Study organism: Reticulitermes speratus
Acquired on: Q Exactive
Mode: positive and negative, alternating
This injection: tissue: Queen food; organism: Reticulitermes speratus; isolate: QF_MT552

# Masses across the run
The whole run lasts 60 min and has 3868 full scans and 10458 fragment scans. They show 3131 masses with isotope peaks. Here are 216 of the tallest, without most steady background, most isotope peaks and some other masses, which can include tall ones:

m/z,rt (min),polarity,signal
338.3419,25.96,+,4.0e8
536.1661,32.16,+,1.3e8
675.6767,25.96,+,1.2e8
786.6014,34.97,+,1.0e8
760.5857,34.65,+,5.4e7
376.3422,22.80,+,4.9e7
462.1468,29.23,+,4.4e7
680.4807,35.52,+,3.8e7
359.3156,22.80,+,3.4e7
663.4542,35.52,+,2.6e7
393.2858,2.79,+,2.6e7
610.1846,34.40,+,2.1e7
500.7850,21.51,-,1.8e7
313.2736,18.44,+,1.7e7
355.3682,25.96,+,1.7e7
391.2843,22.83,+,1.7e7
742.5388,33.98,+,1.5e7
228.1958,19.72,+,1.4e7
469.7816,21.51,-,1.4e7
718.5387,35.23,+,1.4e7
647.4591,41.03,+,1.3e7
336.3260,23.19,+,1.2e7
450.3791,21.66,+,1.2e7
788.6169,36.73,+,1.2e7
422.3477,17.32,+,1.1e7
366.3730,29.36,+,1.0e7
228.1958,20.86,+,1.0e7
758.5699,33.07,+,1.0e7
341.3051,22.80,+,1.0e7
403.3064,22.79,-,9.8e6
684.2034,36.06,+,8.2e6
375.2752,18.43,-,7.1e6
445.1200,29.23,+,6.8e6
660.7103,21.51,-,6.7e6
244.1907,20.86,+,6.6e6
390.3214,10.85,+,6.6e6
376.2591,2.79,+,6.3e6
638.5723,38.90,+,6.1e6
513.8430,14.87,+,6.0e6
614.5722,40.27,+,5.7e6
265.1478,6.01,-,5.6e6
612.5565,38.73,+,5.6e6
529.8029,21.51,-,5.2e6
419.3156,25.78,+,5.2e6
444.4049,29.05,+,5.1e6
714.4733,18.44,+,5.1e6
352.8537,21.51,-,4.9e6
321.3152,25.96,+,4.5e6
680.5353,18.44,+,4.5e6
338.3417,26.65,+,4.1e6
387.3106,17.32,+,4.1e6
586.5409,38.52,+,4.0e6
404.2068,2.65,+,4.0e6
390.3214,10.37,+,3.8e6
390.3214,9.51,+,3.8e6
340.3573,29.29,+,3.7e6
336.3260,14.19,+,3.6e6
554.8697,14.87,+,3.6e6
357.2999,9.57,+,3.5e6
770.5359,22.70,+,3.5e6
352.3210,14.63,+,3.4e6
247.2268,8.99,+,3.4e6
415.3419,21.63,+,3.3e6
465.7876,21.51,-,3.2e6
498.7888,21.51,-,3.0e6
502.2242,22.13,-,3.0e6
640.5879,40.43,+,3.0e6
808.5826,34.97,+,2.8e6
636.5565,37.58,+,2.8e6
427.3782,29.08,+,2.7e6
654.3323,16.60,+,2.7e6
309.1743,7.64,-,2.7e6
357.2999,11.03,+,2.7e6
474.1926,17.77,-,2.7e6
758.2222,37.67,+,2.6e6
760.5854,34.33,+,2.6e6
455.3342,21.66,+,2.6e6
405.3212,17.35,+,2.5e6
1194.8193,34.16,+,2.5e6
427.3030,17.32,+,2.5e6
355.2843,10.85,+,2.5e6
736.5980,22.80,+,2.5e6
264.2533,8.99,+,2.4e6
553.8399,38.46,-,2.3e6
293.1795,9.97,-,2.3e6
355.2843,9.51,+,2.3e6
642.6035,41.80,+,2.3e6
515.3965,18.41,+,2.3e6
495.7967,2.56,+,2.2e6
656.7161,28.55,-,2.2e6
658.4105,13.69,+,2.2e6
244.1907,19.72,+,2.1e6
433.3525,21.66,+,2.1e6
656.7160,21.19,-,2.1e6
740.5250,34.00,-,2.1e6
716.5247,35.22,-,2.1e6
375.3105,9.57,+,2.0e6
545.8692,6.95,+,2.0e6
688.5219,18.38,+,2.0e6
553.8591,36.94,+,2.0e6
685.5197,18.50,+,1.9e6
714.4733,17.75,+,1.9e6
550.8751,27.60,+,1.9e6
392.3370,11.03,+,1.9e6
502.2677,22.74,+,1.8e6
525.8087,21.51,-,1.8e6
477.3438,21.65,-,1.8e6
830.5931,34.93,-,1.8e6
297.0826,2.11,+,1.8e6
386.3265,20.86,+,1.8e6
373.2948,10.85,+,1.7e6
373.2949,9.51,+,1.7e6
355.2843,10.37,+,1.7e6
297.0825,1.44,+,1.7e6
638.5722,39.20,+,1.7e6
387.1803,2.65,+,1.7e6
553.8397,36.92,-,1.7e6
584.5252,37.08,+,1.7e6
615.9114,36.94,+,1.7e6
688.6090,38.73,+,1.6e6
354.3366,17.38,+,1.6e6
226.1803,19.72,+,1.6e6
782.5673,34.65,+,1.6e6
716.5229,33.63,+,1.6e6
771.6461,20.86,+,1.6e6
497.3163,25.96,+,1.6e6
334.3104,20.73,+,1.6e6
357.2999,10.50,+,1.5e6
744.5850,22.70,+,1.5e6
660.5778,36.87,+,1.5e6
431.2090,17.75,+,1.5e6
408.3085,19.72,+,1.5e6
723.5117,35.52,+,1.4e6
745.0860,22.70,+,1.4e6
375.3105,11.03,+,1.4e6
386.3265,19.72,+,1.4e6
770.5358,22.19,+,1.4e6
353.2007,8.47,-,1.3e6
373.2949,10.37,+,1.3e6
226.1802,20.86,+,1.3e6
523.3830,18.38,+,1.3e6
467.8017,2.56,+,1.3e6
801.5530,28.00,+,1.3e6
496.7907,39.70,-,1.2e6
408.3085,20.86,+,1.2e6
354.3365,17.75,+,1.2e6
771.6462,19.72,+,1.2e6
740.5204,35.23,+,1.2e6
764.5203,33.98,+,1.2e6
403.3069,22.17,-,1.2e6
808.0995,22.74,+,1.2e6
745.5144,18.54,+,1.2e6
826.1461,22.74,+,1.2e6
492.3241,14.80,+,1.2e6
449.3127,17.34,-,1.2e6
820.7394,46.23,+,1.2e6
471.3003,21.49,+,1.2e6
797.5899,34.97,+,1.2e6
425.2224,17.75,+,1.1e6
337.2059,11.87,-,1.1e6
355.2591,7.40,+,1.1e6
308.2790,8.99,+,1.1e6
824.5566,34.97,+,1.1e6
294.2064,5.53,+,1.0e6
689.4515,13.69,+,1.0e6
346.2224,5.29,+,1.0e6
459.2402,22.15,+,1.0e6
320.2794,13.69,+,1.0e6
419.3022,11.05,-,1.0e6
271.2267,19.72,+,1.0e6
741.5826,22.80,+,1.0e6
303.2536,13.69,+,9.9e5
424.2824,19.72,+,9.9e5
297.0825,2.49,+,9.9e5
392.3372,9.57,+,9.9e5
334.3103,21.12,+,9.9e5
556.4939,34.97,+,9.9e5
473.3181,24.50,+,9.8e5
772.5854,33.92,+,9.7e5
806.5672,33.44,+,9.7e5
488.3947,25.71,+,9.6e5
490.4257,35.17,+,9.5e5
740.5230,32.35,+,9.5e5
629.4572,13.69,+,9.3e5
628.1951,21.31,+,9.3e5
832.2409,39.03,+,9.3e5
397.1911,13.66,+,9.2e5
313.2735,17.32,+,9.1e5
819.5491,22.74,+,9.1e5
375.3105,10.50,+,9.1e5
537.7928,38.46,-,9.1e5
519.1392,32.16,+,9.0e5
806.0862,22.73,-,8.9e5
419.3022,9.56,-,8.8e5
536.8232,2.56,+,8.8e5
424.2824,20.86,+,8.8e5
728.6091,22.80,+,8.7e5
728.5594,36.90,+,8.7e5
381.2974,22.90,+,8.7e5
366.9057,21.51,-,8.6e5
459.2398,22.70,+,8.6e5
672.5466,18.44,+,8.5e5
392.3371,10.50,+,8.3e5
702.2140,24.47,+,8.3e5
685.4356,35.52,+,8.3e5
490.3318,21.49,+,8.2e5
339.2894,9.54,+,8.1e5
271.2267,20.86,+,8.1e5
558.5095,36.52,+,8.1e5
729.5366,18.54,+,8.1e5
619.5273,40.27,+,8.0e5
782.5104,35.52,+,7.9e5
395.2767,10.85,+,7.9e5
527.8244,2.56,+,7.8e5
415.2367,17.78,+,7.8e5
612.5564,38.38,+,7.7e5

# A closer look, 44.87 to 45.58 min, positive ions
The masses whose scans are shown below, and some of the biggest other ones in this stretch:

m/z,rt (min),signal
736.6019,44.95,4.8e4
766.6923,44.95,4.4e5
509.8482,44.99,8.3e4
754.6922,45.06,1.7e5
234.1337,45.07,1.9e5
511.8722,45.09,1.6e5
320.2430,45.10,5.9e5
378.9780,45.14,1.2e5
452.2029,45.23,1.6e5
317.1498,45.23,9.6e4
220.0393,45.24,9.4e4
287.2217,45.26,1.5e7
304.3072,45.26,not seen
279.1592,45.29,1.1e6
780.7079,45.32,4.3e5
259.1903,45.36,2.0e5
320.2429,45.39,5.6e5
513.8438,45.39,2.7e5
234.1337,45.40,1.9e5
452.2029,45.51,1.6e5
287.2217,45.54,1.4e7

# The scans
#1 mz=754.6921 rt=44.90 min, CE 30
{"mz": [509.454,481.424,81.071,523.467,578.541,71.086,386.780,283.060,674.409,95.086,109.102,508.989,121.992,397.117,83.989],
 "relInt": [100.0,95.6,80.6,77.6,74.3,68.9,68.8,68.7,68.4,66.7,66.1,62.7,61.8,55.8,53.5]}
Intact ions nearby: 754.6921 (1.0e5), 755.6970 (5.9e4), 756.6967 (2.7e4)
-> Ion formula probably C46H92NO6+.

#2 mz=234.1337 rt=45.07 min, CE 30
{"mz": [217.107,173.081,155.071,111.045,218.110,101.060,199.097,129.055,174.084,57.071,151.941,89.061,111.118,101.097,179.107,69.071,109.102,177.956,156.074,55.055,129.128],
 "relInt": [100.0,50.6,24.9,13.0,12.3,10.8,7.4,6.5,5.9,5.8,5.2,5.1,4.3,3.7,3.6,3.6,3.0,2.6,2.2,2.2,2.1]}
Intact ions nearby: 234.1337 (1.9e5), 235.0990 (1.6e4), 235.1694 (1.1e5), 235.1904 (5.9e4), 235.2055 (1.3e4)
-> The ion is C10H20NO5+.
Fragment ions:
57.071 = C4H9+
89.061 = C4H9O2+
101.060 = C5H9O2+
111.045 = C6H7O2+
111.118 = C8H15+
129.055 = C6H9O3+
155.071 = C8H11O3+
173.081 = C8H13O4+ (loss of C2H7NO)
199.097 = C10H15O4+ (loss of H2O + NH3)
217.107 = C10H17O5+ (loss of NH3)

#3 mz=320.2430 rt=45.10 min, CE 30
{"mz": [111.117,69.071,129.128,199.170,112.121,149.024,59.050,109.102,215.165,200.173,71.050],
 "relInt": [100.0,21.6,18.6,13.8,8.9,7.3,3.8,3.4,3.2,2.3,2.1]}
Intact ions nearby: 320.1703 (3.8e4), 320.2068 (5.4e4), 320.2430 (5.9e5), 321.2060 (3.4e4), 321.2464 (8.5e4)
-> Ion C16H34NO5+, likely [M+NH4]+ of C16H30O5; structure open.
Fragment ions:
69.071 = C5H9+
111.117 = C8H15+
129.128 = C8H17O+
199.170 = C12H23O2+

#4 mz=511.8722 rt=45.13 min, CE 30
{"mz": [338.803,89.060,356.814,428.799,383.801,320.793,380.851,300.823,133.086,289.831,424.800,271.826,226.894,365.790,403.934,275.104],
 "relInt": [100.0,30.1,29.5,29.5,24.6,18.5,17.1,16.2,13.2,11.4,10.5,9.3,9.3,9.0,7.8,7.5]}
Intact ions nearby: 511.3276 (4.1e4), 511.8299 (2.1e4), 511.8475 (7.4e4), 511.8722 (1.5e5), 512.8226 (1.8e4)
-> Likely inorganic or metal-containing ion. The spectrum may be mixed.

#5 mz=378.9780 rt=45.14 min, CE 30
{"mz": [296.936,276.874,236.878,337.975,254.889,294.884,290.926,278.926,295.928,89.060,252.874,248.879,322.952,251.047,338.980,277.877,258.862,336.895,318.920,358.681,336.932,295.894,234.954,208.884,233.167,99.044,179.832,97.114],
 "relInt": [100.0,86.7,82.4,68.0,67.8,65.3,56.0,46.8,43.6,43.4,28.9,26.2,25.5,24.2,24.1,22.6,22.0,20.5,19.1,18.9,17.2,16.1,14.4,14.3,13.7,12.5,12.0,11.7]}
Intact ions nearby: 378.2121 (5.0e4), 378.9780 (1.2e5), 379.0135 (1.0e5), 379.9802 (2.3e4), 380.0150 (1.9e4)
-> Likely inorganic or metal-containing ion. The spectrum may be mixed.

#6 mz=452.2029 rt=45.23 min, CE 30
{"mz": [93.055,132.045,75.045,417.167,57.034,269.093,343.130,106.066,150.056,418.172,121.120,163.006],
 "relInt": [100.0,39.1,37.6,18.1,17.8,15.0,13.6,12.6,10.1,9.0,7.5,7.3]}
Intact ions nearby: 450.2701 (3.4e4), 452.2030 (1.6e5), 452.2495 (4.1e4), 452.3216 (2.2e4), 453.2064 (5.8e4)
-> Ion C21H30N3O8+, likely [M+NH4]+ of C21H26N2O8; structure open.
Fragment ions:
57.034 = C3H5O+
75.045 = C3H7O2+
93.055 = C3H9O3+
106.066 = C7H8N+
132.045 = C8H6NO+
150.056 = C8H8NO2+
343.130 = C18H19N2O5+
417.167 = C21H25N2O7+ (loss of H2O + NH3)
Possible structures for C21H26N2O8 [M+NH4]+ (probability):
O=C(Nc1ccc(Cc2ccc(NC(=O)OCC(O)CO)cc2)cc1)OCC(O)CO (in silico) (0.21)
O=C(Nc1ccc(Cc2ccc(NC(=O)OC(CO)CO)cc2)cc1)OC(CO)CO (0.06)
not listed (0.73)

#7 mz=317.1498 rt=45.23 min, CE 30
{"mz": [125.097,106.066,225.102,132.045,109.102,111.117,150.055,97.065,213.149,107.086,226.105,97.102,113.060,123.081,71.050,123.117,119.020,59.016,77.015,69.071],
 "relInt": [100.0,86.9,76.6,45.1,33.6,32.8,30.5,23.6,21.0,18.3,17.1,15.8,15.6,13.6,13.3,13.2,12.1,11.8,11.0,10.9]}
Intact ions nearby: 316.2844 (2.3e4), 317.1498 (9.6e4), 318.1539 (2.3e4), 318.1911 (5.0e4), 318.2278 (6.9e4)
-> No confident match or formula.

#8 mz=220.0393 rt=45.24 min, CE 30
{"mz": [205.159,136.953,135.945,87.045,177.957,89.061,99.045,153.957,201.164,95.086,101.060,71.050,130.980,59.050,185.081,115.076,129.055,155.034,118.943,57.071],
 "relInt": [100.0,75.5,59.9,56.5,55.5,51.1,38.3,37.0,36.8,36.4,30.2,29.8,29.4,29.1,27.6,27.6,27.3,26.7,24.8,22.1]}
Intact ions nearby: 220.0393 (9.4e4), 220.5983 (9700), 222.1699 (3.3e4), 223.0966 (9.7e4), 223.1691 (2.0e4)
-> Unassigned.

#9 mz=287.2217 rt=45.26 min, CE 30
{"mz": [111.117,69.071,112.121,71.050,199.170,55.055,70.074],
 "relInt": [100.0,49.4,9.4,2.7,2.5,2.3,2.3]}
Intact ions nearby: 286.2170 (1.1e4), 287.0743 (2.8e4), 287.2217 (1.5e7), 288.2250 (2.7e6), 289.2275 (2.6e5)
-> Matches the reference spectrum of 2,2,4-Trimethyl-1,3-pentadienol diisobutyrate. Formula C16H30O4, ion [M+H]+, structure CC(C)C(=O)OCC(C)(C)C(OC(=O)C(C)C)C(C)C.
Fragment ions:
55.055 = C4H7+
69.071 = C5H9+
71.050 = C4H7O+
111.117 = C8H15+

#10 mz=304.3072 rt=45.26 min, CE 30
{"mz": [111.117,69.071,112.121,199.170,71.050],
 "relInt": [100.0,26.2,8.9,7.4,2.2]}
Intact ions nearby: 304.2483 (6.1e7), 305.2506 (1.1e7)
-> No annotation.

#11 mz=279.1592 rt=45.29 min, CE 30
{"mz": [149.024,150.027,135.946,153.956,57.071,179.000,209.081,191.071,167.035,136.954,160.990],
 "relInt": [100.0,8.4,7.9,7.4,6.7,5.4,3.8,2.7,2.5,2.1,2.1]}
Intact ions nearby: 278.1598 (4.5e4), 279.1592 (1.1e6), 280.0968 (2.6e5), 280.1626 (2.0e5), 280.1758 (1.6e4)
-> Ion C16H23O4+, likely [M+H]+ of C16H22O4; structure open. Class: Benzene and substituted derivatives.
Fragment ions:
57.071 = C4H9+
149.024 = C8H5O3+

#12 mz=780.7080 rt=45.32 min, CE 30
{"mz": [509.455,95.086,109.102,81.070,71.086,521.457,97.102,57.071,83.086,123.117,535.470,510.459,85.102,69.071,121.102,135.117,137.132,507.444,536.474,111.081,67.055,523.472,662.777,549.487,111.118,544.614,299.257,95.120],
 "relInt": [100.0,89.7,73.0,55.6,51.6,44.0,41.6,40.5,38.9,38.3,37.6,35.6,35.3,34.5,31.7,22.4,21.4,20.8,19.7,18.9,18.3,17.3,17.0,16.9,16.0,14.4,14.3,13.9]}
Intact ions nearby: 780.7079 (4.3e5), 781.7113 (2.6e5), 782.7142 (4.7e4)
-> Level 3: TG 45:1 | C48H90O6 | [M+NH4]+.
Fragment ions:
57.071 = C4H9+
67.055 = C5H7+
69.071 = C5H9+
71.086 = C5H11+
81.070 = C6H9+
83.086 = C6H11+
85.102 = C6H13+
95.086 = C7H11+
97.102 = C7H13+
109.102 = C8H13+
111.081 = C7H11O+
111.118 = C8H15+
121.102 = C9H13+
123.117 = C9H15+
135.117 = C10H15+
137.132 = C10H17+
507.444 = C32H59O4+
521.457 = C33H61O4+
523.472 = C33H63O4+

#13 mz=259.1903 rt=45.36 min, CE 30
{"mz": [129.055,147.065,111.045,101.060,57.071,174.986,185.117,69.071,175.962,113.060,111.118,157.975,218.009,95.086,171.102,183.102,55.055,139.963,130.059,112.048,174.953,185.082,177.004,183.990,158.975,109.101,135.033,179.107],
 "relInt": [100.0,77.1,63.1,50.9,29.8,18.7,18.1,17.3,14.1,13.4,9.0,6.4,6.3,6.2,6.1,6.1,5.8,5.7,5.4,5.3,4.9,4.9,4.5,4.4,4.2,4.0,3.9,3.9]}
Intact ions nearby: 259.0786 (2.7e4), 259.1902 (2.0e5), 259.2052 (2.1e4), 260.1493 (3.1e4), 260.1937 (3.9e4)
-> Ion C14H27O4+, likely [M+H]+ of C14H26O4; structure open. Class: Fatty Acyls.
Fragment ions:
55.055 = C4H7+
57.071 = C4H9+
69.071 = C5H9+
95.086 = C7H11+
101.060 = C5H9O2+
109.101 = C8H13+
111.045 = C6H7O2+
111.118 = C8H15+
113.060 = C6H9O2+
129.055 = C6H9O3+
147.065 = C6H11O4+
171.102 = C9H15O3+ (loss of C5H12O)
185.117 = C10H17O3+ (loss of C4H10O)
Possible structures for C14H26O4 [M+H]+ (probability):
Diisobutyl adipate, CC(C)COC(=O)CCCCC(=O)OCC(C)C (0.49)
dibutyladipate, CCCCOC(=O)CCCCC(=O)OCCCC (0.13)
not listed (0.38)

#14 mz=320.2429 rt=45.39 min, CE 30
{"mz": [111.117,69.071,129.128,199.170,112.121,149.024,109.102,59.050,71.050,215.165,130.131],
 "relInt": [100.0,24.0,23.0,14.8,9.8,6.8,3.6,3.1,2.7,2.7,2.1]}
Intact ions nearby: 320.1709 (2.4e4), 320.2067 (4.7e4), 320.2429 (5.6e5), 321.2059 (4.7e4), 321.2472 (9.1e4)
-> Ion C16H34NO5+, likely [M+NH4]+ of C16H30O5; structure open.
Fragment ions:
69.071 = C5H9+
111.117 = C8H15+
129.128 = C8H17O+
199.170 = C12H23O2+

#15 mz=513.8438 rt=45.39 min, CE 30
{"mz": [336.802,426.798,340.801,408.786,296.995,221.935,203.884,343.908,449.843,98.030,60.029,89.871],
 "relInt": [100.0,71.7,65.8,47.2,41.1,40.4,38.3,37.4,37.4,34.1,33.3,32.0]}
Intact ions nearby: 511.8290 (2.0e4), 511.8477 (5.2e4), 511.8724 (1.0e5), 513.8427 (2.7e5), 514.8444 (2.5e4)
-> Likely inorganic or metal-containing ion.

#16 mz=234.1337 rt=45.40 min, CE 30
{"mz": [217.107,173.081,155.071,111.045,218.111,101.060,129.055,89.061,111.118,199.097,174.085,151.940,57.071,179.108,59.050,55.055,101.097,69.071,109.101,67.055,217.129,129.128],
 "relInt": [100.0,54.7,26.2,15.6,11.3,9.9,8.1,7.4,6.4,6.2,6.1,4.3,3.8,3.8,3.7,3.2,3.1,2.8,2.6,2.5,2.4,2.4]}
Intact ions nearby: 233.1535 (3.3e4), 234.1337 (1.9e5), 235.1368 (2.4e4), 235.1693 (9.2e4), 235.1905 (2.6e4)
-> The ion is C10H20NO5+.
Fragment ions:
89.061 = C4H9O2+
101.060 = C5H9O2+
111.045 = C6H7O2+
111.118 = C8H15+
129.055 = C6H9O3+
155.071 = C8H11O3+
173.081 = C8H13O4+ (loss of C2H7NO)
199.097 = C10H15O4+ (loss of H2O + NH3)
217.107 = C10H17O5+ (loss of NH3)

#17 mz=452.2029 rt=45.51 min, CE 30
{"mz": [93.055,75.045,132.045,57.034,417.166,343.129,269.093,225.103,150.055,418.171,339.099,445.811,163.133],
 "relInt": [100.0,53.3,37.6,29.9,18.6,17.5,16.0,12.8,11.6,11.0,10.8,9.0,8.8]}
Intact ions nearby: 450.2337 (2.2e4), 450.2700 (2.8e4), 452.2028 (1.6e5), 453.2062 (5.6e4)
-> Ion C21H30N3O8+, likely [M+NH4]+ of C21H26N2O8; structure open.
Fragment ions:
57.034 = C3H5O+
75.045 = C3H7O2+
93.055 = C3H9O3+
132.045 = C8H6NO+
150.055 = C8H8NO2+
163.133 = C8H19O3+
225.103 = C14H13N2O+
339.099 = C18H15N2O5+
343.129 = C18H19N2O5+
417.166 = C21H25N2O7+ (loss of H2O + NH3)
Possible structures for C21H26N2O8 [M+NH4]+ (probability):
O=C(Nc1ccc(Cc2ccc(NC(=O)OCC(O)CO)cc2)cc1)OCC(O)CO (in silico) (0.21)
O=C(Nc1ccc(Cc2ccc(NC(=O)OC(CO)CO)cc2)cc1)OC(CO)CO (0.06)
not listed (0.73)

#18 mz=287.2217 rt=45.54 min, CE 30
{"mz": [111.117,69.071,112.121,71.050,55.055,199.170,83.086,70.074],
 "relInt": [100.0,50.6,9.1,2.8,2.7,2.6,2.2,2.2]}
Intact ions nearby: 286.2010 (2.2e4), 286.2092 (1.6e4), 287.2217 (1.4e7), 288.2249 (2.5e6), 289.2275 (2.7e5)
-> 2,2,4-Trimethyl-1,3-pentadienol diisobutyrate, C16H30O4, [M+H]+, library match (level 2). SMILES CC(C)C(=O)OCC(C)(C)C(OC(=O)C(C)C)C(C)C.
Fragment ions:
55.055 = C4H7+
69.071 = C5H9+
71.050 = C4H7O+
111.117 = C8H15+

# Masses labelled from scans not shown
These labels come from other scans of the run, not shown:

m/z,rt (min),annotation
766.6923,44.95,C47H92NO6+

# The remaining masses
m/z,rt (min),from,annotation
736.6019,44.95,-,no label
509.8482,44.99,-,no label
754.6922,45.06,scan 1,tentatively C46H92NO6+
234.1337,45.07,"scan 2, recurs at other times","C10H20NO5+ (perhaps background, or a peak's tail)"
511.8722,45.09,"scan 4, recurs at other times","probably an inorganic or metal-containing ion (perhaps background, or a peak's tail)"
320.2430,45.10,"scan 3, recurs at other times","probably C16H30O5 [M+NH4]+ (perhaps background, or a peak's tail)"
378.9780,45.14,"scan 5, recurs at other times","probably an inorganic or metal-containing ion (perhaps background, or a peak's tail)"
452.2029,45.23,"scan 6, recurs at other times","probably C21H26N2O8 [M+NH4]+ (perhaps background, or a peak's tail)"
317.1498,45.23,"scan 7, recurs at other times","no label (perhaps background, or a peak's tail)"
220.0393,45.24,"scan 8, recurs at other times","no label (perhaps background, or a peak's tail)"
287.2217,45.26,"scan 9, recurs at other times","putatively 2,2,4-Trimethyl-1,3-pentadienol diisobutyrate, C16H30O4 [M+H]+, usually a lab contaminant (perhaps background, or a peak's tail)"
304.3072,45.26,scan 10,no label
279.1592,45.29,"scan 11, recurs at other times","probably C16H22O4 [M+H]+ (perhaps background, or a peak's tail)"
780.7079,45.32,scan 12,"TG 45:1, C48H90O6 [M+NH4]+"
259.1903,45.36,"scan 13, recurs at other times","probably C14H26O4 [M+H]+ (perhaps background, or a peak's tail)"
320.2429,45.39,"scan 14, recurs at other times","probably C16H30O5 [M+NH4]+ (perhaps background, or a peak's tail)"
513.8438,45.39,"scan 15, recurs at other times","probably an inorganic or metal-containing ion (perhaps background, or a peak's tail)"
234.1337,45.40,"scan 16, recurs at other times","C10H20NO5+ (perhaps background, or a peak's tail)"
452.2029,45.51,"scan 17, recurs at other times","probably C21H26N2O8 [M+NH4]+ (perhaps background, or a peak's tail)"
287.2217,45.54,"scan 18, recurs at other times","putatively 2,2,4-Trimethyl-1,3-pentadienol diisobutyrate, C16H30O4 [M+H]+, usually a lab contaminant (perhaps background, or a peak's tail)"